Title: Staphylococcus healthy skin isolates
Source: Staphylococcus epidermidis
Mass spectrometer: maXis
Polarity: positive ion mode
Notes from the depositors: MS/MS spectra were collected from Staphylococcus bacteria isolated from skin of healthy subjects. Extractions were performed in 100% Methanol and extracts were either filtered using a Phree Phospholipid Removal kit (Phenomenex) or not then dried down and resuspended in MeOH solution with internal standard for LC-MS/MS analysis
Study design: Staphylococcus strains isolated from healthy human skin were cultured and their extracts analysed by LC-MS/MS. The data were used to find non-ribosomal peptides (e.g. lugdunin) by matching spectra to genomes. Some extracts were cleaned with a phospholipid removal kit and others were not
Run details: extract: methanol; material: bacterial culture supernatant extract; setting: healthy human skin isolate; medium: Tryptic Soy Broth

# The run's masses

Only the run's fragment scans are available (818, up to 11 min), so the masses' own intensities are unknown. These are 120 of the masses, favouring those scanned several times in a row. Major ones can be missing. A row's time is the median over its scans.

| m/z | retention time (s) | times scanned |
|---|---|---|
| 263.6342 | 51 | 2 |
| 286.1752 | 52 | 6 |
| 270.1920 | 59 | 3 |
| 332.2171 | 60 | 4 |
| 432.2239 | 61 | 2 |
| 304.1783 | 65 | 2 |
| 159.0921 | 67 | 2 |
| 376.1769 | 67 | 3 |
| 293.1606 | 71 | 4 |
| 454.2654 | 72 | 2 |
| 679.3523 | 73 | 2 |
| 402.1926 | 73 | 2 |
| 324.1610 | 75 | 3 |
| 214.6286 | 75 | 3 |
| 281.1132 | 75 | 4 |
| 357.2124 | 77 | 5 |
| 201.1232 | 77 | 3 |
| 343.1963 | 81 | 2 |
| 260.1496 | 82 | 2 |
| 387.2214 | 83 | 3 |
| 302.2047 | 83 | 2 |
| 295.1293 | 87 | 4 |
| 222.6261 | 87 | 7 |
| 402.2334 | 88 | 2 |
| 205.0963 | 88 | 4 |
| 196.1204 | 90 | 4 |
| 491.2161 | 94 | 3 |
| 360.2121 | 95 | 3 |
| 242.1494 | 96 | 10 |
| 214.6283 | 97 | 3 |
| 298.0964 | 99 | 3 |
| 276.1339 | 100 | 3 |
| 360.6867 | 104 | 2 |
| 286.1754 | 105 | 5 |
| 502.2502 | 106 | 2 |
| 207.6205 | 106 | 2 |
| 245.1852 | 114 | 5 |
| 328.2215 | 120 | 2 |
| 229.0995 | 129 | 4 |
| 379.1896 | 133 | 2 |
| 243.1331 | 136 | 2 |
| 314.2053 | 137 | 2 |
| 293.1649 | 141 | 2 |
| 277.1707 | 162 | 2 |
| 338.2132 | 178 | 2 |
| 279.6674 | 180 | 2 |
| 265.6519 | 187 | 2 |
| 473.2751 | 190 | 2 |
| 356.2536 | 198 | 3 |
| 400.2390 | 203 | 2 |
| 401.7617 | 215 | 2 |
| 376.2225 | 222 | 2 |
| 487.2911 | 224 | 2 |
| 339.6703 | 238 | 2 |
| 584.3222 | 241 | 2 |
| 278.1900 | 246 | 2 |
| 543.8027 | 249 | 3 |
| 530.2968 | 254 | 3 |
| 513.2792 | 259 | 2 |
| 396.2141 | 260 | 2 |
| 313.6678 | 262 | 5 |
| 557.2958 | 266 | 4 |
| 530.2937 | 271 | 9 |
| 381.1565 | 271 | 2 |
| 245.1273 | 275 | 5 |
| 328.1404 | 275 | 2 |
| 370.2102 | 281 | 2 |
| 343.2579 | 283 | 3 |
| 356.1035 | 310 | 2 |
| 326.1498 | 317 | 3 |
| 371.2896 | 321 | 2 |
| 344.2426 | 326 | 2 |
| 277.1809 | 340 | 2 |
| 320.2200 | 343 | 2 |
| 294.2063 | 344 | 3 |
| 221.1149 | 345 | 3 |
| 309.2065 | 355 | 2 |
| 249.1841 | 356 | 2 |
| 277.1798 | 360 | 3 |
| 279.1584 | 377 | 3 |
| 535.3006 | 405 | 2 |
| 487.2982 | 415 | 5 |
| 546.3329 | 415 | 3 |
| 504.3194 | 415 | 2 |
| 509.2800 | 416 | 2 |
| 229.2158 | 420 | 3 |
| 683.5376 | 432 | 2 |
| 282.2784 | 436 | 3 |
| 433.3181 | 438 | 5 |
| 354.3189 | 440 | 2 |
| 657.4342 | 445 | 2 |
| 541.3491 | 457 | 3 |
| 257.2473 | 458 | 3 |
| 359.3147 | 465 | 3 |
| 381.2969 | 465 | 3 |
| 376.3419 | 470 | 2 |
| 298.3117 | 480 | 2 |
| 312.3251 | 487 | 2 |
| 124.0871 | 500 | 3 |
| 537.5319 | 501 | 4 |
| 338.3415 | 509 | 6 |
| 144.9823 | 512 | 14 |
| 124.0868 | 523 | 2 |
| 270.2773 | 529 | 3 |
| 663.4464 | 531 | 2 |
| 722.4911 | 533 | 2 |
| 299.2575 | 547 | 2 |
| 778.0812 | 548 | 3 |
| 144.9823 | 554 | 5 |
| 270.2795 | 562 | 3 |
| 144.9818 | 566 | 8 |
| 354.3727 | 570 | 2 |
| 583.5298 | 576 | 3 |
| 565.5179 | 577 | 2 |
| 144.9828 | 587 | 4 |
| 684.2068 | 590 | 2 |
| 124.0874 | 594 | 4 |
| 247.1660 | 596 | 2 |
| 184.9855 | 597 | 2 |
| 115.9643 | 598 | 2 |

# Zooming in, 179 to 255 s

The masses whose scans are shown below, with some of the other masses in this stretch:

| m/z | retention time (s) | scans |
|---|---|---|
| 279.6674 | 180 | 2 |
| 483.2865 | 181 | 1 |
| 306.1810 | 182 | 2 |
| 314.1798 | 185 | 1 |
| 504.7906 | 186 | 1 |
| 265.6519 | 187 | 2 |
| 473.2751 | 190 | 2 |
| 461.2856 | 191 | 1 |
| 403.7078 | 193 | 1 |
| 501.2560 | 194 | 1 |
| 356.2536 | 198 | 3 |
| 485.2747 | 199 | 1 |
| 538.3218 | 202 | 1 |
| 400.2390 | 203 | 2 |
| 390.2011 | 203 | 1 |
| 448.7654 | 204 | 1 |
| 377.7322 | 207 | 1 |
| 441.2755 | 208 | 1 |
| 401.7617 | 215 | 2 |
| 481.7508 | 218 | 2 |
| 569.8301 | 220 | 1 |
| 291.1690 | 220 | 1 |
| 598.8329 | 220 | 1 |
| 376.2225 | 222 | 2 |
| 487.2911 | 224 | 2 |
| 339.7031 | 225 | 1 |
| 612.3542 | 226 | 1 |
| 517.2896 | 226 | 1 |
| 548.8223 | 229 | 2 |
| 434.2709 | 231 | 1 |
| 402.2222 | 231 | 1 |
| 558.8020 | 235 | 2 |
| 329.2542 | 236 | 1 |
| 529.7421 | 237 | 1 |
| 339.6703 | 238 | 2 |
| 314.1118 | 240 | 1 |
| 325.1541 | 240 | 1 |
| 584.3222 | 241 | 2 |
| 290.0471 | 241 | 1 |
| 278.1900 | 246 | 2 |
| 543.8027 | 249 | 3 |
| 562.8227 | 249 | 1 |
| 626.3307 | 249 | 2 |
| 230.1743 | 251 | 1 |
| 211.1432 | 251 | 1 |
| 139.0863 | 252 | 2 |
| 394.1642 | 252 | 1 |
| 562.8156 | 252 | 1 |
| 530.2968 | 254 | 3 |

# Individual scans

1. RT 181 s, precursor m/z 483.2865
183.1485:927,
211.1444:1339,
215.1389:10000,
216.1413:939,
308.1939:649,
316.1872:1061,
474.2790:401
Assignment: Candidate ion formulas, none certain: C25H43N2O5S+ 0.09.

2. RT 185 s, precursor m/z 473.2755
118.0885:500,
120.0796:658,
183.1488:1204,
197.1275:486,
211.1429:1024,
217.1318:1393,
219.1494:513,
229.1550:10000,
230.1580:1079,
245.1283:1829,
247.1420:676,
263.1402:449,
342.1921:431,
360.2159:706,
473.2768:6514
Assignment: Ion C25H37N4O5+, likely [M+H]+ of C25H36N4O5; structure open. (p = 0.94). Class: Polypeptides.
Peak formulas, by exact mass: 473.2768 = C25H37N4O5+ precursor | 360.2159 = C21H30NO4+ loss of C4H7N3O | 245.1283 = C14H17N2O2+ | 229.1550 = C11H21N2O3+ | 219.1494 = C13H19N2O+ | 217.1318 = C13H17N2O+ | 211.1429 = C11H19N2O2+ | 197.1275 = C10H17N2O2+ | 183.1488 = C10H19N2O+ | 120.0796 = C8H10N+
Ranked candidates for C25H36N4O5 [M+H]+: CCC(C)C(NC(=O)C1CCCN1C(=O)C(Cc1ccccc1)NC(=O)C1CCCN1)C(=O)O (in silico): 0.19 | CC(C)CC(NC(=O)C1CCCN1C(=O)C(Cc1ccccc1)NC(=O)C1CCCN1)C(=O)O (in silico): 0.03 | not listed: 0.78

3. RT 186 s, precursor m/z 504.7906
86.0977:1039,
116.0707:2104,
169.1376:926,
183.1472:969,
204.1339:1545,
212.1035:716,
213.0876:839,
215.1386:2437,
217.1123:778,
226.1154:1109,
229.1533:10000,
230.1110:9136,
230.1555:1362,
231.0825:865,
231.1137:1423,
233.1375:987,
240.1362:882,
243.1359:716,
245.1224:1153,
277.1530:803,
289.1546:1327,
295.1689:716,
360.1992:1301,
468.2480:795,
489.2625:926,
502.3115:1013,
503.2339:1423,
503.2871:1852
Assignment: Small ions: 116.0707 C5H10NO2+, 86.0977 C5H12N+.

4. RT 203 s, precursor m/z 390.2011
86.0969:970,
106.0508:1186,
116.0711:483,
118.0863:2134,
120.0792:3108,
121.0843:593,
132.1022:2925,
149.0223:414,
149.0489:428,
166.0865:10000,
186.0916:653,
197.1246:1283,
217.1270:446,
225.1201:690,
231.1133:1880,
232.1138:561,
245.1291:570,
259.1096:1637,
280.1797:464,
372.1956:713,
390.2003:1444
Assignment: Tentative composition C20H28N3O5+. (p = 0.61).
Peak formulas, by exact mass: 390.2003 = C20H28N3O5+ precursor | 372.1956 = C20H26N3O4+ loss of H2O | 280.1797 = C18H22N3+ loss of C2H6O5 | 245.1291 = C14H17N2O2+ loss of C6H11NO3 | 231.1133 = C13H15N2O2+ loss of C7H13NO3 | 186.0916 = C12H12NO+ | 166.0865 = C9H12NO2+ | 149.0223 = C8H5O3+ | 132.1022 = C6H14NO2+ | 120.0792 = C8H10N+ | 118.0863 = C5H12NO2+ | 116.0711 = C5H10NO2+ | 106.0508 = C3H8NO3+ | 86.0969 = C5H12N+

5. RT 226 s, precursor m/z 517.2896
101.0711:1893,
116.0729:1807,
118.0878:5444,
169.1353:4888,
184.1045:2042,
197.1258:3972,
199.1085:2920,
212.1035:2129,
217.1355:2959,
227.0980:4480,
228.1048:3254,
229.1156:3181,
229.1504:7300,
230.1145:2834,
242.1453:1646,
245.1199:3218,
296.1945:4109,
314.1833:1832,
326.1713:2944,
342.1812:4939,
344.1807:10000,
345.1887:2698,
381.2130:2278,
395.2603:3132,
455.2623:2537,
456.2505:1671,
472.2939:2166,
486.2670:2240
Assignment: Small ions: 169.1353 C9H17N2O+, 118.0878 C5H12NO2+, 101.0711 C4H9N2O+.

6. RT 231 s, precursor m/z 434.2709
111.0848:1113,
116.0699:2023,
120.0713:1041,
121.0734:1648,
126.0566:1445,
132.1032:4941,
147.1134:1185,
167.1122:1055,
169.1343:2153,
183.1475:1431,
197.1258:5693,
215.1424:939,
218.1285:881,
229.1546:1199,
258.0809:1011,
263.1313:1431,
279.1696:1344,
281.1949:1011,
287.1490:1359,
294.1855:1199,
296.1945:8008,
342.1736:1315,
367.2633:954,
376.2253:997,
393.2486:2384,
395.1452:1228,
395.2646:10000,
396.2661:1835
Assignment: Small ions: 126.0566 C6H8NO2+, 116.0699 C5H10NO2+.

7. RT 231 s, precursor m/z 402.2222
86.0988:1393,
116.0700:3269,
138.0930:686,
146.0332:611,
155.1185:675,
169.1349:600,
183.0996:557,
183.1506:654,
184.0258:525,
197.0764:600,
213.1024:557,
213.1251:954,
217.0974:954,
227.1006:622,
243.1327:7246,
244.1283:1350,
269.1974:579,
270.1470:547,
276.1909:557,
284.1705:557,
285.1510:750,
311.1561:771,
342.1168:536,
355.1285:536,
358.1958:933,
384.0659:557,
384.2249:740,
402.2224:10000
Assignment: Small ions: 138.0930 C8H12NO+, 116.0700 C5H10NO2+.

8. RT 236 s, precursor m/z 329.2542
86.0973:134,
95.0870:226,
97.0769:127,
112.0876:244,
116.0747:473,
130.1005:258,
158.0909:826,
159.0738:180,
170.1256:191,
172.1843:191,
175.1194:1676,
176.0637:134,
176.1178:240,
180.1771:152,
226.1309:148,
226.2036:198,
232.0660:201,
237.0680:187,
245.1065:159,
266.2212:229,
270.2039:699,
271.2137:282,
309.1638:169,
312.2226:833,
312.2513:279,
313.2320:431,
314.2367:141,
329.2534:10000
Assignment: Ion C16H33N4O3+, likely [M+H]+ of C16H32N4O3; structure open. (p = 0.88).
Peak formulas, by exact mass: 329.2534 = C16H33N4O3+ precursor | 271.2137 = C13H27N4O2+ loss of C3H6O | 270.2039 = C15H28NO3+ loss of CH5N3 | 266.2212 = C15H28N3O+ loss of CH5NO2 | 176.1178 = C10H14N3+ | 175.1194 = C6H15N4O2+ loss of C10H18O | 158.0909 = C6H12N3O2+ loss of C10H21NO | 112.0876 = C5H10N3+ | 97.0769 = C5H9N2+ | 95.0870 = C7H11+ | 86.0973 = C5H12N+
Ranked candidates for C16H32N4O3 [M+H]+: C10:0 N-Acyl Arginine, CCCCCCCCCC(=O)NC(CCCNC(=N)N)C(=O)O (in silico): 0.11 | not listed: 0.89

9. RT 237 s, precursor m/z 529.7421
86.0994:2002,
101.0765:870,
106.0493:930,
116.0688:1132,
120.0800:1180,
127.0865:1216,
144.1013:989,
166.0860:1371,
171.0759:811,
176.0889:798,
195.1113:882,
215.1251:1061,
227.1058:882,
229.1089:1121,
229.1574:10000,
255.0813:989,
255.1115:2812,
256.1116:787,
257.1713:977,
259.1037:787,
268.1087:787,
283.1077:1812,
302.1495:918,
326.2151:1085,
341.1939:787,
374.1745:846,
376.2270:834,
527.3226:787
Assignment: Small ions: 116.0688 C5H10NO2+, 106.0493 C3H8NO3+.

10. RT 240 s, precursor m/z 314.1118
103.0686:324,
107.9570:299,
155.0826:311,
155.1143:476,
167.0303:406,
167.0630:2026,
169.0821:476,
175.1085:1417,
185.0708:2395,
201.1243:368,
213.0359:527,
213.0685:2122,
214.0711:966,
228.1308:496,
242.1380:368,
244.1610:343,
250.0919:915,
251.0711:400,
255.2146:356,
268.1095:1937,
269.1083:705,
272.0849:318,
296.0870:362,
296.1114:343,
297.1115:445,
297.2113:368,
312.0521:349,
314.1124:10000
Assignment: Tentative composition C16H16N3O4+. This scan alone may not settle the call.

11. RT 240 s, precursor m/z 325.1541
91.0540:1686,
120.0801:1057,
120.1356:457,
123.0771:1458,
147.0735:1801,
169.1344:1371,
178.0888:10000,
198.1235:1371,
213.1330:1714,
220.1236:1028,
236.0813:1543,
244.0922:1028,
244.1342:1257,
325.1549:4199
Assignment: Tentative composition C19H21N2O3+. This scan alone may not settle the call.

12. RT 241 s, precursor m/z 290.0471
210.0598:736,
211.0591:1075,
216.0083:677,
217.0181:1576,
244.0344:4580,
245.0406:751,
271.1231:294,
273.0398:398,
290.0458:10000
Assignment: Composition C14H12NO4S+; not identified further. This scan alone may not settle the call.

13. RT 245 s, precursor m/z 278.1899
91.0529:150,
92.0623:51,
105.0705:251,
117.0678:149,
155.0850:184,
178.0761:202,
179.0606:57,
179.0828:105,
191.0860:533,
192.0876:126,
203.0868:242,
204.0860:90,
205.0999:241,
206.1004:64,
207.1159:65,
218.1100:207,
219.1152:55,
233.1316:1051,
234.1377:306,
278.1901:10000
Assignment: Composition C20H24N+; not identified further. This scan alone may not settle the call. (p = 0.98).
Peak formulas, by exact mass: 278.1901 = C20H24N+ precursor | 233.1316 = C18H17+ loss of C2H7N | 207.1159 = C16H15+ loss of C4H9N | 205.0999 = C16H13+ loss of C4H11N | 191.0860 = C15H11+ loss of C5H13N | 155.0850 = C12H11+ loss of C8H13N | 117.0678 = C9H9+ loss of C11H15N | 105.0705 = C8H9+ loss of C12H15N | 91.0529 = C7H7+ loss of C13H17N

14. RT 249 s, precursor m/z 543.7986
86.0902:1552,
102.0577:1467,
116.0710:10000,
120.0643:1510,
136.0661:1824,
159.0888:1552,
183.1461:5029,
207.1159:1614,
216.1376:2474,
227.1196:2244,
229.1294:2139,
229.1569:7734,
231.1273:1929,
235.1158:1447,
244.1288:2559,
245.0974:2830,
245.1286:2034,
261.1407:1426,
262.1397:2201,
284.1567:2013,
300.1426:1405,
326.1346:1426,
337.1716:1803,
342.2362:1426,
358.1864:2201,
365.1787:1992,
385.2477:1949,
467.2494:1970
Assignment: Small ions: 120.0643 C4H10NO3+, 116.0710 C5H10NO2+.

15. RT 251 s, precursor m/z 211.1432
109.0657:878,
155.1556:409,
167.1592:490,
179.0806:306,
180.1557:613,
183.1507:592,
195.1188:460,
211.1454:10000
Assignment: Ion C11H19N2O2+, likely [M+H]+ of C11H18N2O2; structure open. (p = 0.74).
Peak formulas, by exact mass: 211.1454 = C11H19N2O2+ precursor | 183.1507 = C10H19N2O+ loss of CO | 155.1556 = C9H19N2+ loss of C2O2 | 109.0657 = C7H9O+ loss of C4H10N2O

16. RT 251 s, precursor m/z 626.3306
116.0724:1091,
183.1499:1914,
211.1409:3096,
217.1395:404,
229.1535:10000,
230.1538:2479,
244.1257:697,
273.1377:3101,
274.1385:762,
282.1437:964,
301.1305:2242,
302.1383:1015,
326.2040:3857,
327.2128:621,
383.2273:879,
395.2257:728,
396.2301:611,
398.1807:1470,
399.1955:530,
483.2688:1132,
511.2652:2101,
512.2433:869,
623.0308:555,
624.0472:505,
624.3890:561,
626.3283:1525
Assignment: Ion C31H44N7O7+, likely [M+H]+ of C31H43N7O7; structure open. This scan alone may not settle the call. (p = 0.79).
Peak formulas, by exact mass: 626.3283 = C31H44N7O7+ precursor | 244.1257 = C5H18N5O6+ | 230.1538 = C15H20NO+ | 229.1535 = C11H21N2O3+ | 217.1395 = C7H17N6O2+ | 211.1409 = C6H19N4O4+ | 183.1499 = C10H19N2O+

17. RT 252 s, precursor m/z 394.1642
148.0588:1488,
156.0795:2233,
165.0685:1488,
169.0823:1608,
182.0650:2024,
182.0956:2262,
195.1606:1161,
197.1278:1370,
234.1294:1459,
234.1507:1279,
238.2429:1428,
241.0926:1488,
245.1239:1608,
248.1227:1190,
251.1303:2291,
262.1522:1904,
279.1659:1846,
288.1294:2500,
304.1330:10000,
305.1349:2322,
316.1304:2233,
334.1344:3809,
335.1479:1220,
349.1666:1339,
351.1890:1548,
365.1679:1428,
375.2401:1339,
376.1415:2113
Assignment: Candidate ion formulas, none certain: C15H28N3O7S+ 0.17.

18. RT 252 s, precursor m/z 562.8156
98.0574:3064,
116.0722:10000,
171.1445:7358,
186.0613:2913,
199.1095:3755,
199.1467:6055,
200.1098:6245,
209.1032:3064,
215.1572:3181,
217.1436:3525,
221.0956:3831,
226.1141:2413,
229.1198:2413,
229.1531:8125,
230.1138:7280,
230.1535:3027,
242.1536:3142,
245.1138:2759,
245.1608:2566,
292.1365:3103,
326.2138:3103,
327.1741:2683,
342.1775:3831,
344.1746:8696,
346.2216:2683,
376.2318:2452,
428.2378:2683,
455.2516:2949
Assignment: Small ions: 116.0722 C5H10NO2+.

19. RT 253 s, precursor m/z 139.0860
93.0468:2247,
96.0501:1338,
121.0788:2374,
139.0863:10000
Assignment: Composition C7H11N2O+; not identified further. This scan alone may not settle the call.

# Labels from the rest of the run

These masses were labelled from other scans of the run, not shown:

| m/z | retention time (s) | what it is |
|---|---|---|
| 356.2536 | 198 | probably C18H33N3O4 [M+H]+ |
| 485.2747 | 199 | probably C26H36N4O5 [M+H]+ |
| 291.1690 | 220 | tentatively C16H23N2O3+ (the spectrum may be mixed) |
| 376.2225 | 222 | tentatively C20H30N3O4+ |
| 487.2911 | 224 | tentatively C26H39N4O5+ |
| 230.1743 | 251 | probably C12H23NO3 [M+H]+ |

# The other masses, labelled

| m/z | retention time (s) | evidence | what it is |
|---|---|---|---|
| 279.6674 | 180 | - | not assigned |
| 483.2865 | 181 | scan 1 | not assigned |
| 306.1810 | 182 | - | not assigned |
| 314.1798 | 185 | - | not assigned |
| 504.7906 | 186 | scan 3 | not assigned |
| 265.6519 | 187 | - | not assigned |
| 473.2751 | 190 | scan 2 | probably C25H36N4O5 [M+H]+ |
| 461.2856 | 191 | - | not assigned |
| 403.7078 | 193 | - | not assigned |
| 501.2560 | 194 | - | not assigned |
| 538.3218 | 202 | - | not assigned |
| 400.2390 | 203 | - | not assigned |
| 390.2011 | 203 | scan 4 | tentatively C20H28N3O5+ |
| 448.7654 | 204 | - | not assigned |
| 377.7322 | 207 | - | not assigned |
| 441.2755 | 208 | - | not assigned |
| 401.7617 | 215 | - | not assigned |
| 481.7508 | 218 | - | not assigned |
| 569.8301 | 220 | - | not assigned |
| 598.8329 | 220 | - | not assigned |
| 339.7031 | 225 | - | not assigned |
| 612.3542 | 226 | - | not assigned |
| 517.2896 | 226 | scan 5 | not assigned |
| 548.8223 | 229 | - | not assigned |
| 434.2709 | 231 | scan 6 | not assigned |
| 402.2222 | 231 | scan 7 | not assigned |
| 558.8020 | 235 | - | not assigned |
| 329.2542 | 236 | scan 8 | probably C16H32N4O3 [M+H]+ |
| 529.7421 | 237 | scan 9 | not assigned |
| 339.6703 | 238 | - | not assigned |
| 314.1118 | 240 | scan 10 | tentatively C16H16N3O4+ |
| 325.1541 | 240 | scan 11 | tentatively C19H21N2O3+ |
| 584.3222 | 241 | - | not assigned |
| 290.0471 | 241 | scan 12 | probably C14H12NO4S+ |
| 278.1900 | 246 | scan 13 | probably C20H24N+ |
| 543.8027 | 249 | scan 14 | not assigned |
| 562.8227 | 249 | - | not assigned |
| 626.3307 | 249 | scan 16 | probably C31H43N7O7 [M+H]+ |
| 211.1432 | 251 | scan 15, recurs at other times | probably C11H18N2O2 [M+H]+ (perhaps background, or a peak's tail) |
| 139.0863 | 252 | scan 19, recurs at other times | probably C7H11N2O+ (perhaps background, or a peak's tail) |
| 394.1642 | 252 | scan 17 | not assigned |
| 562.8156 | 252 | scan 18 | not assigned |
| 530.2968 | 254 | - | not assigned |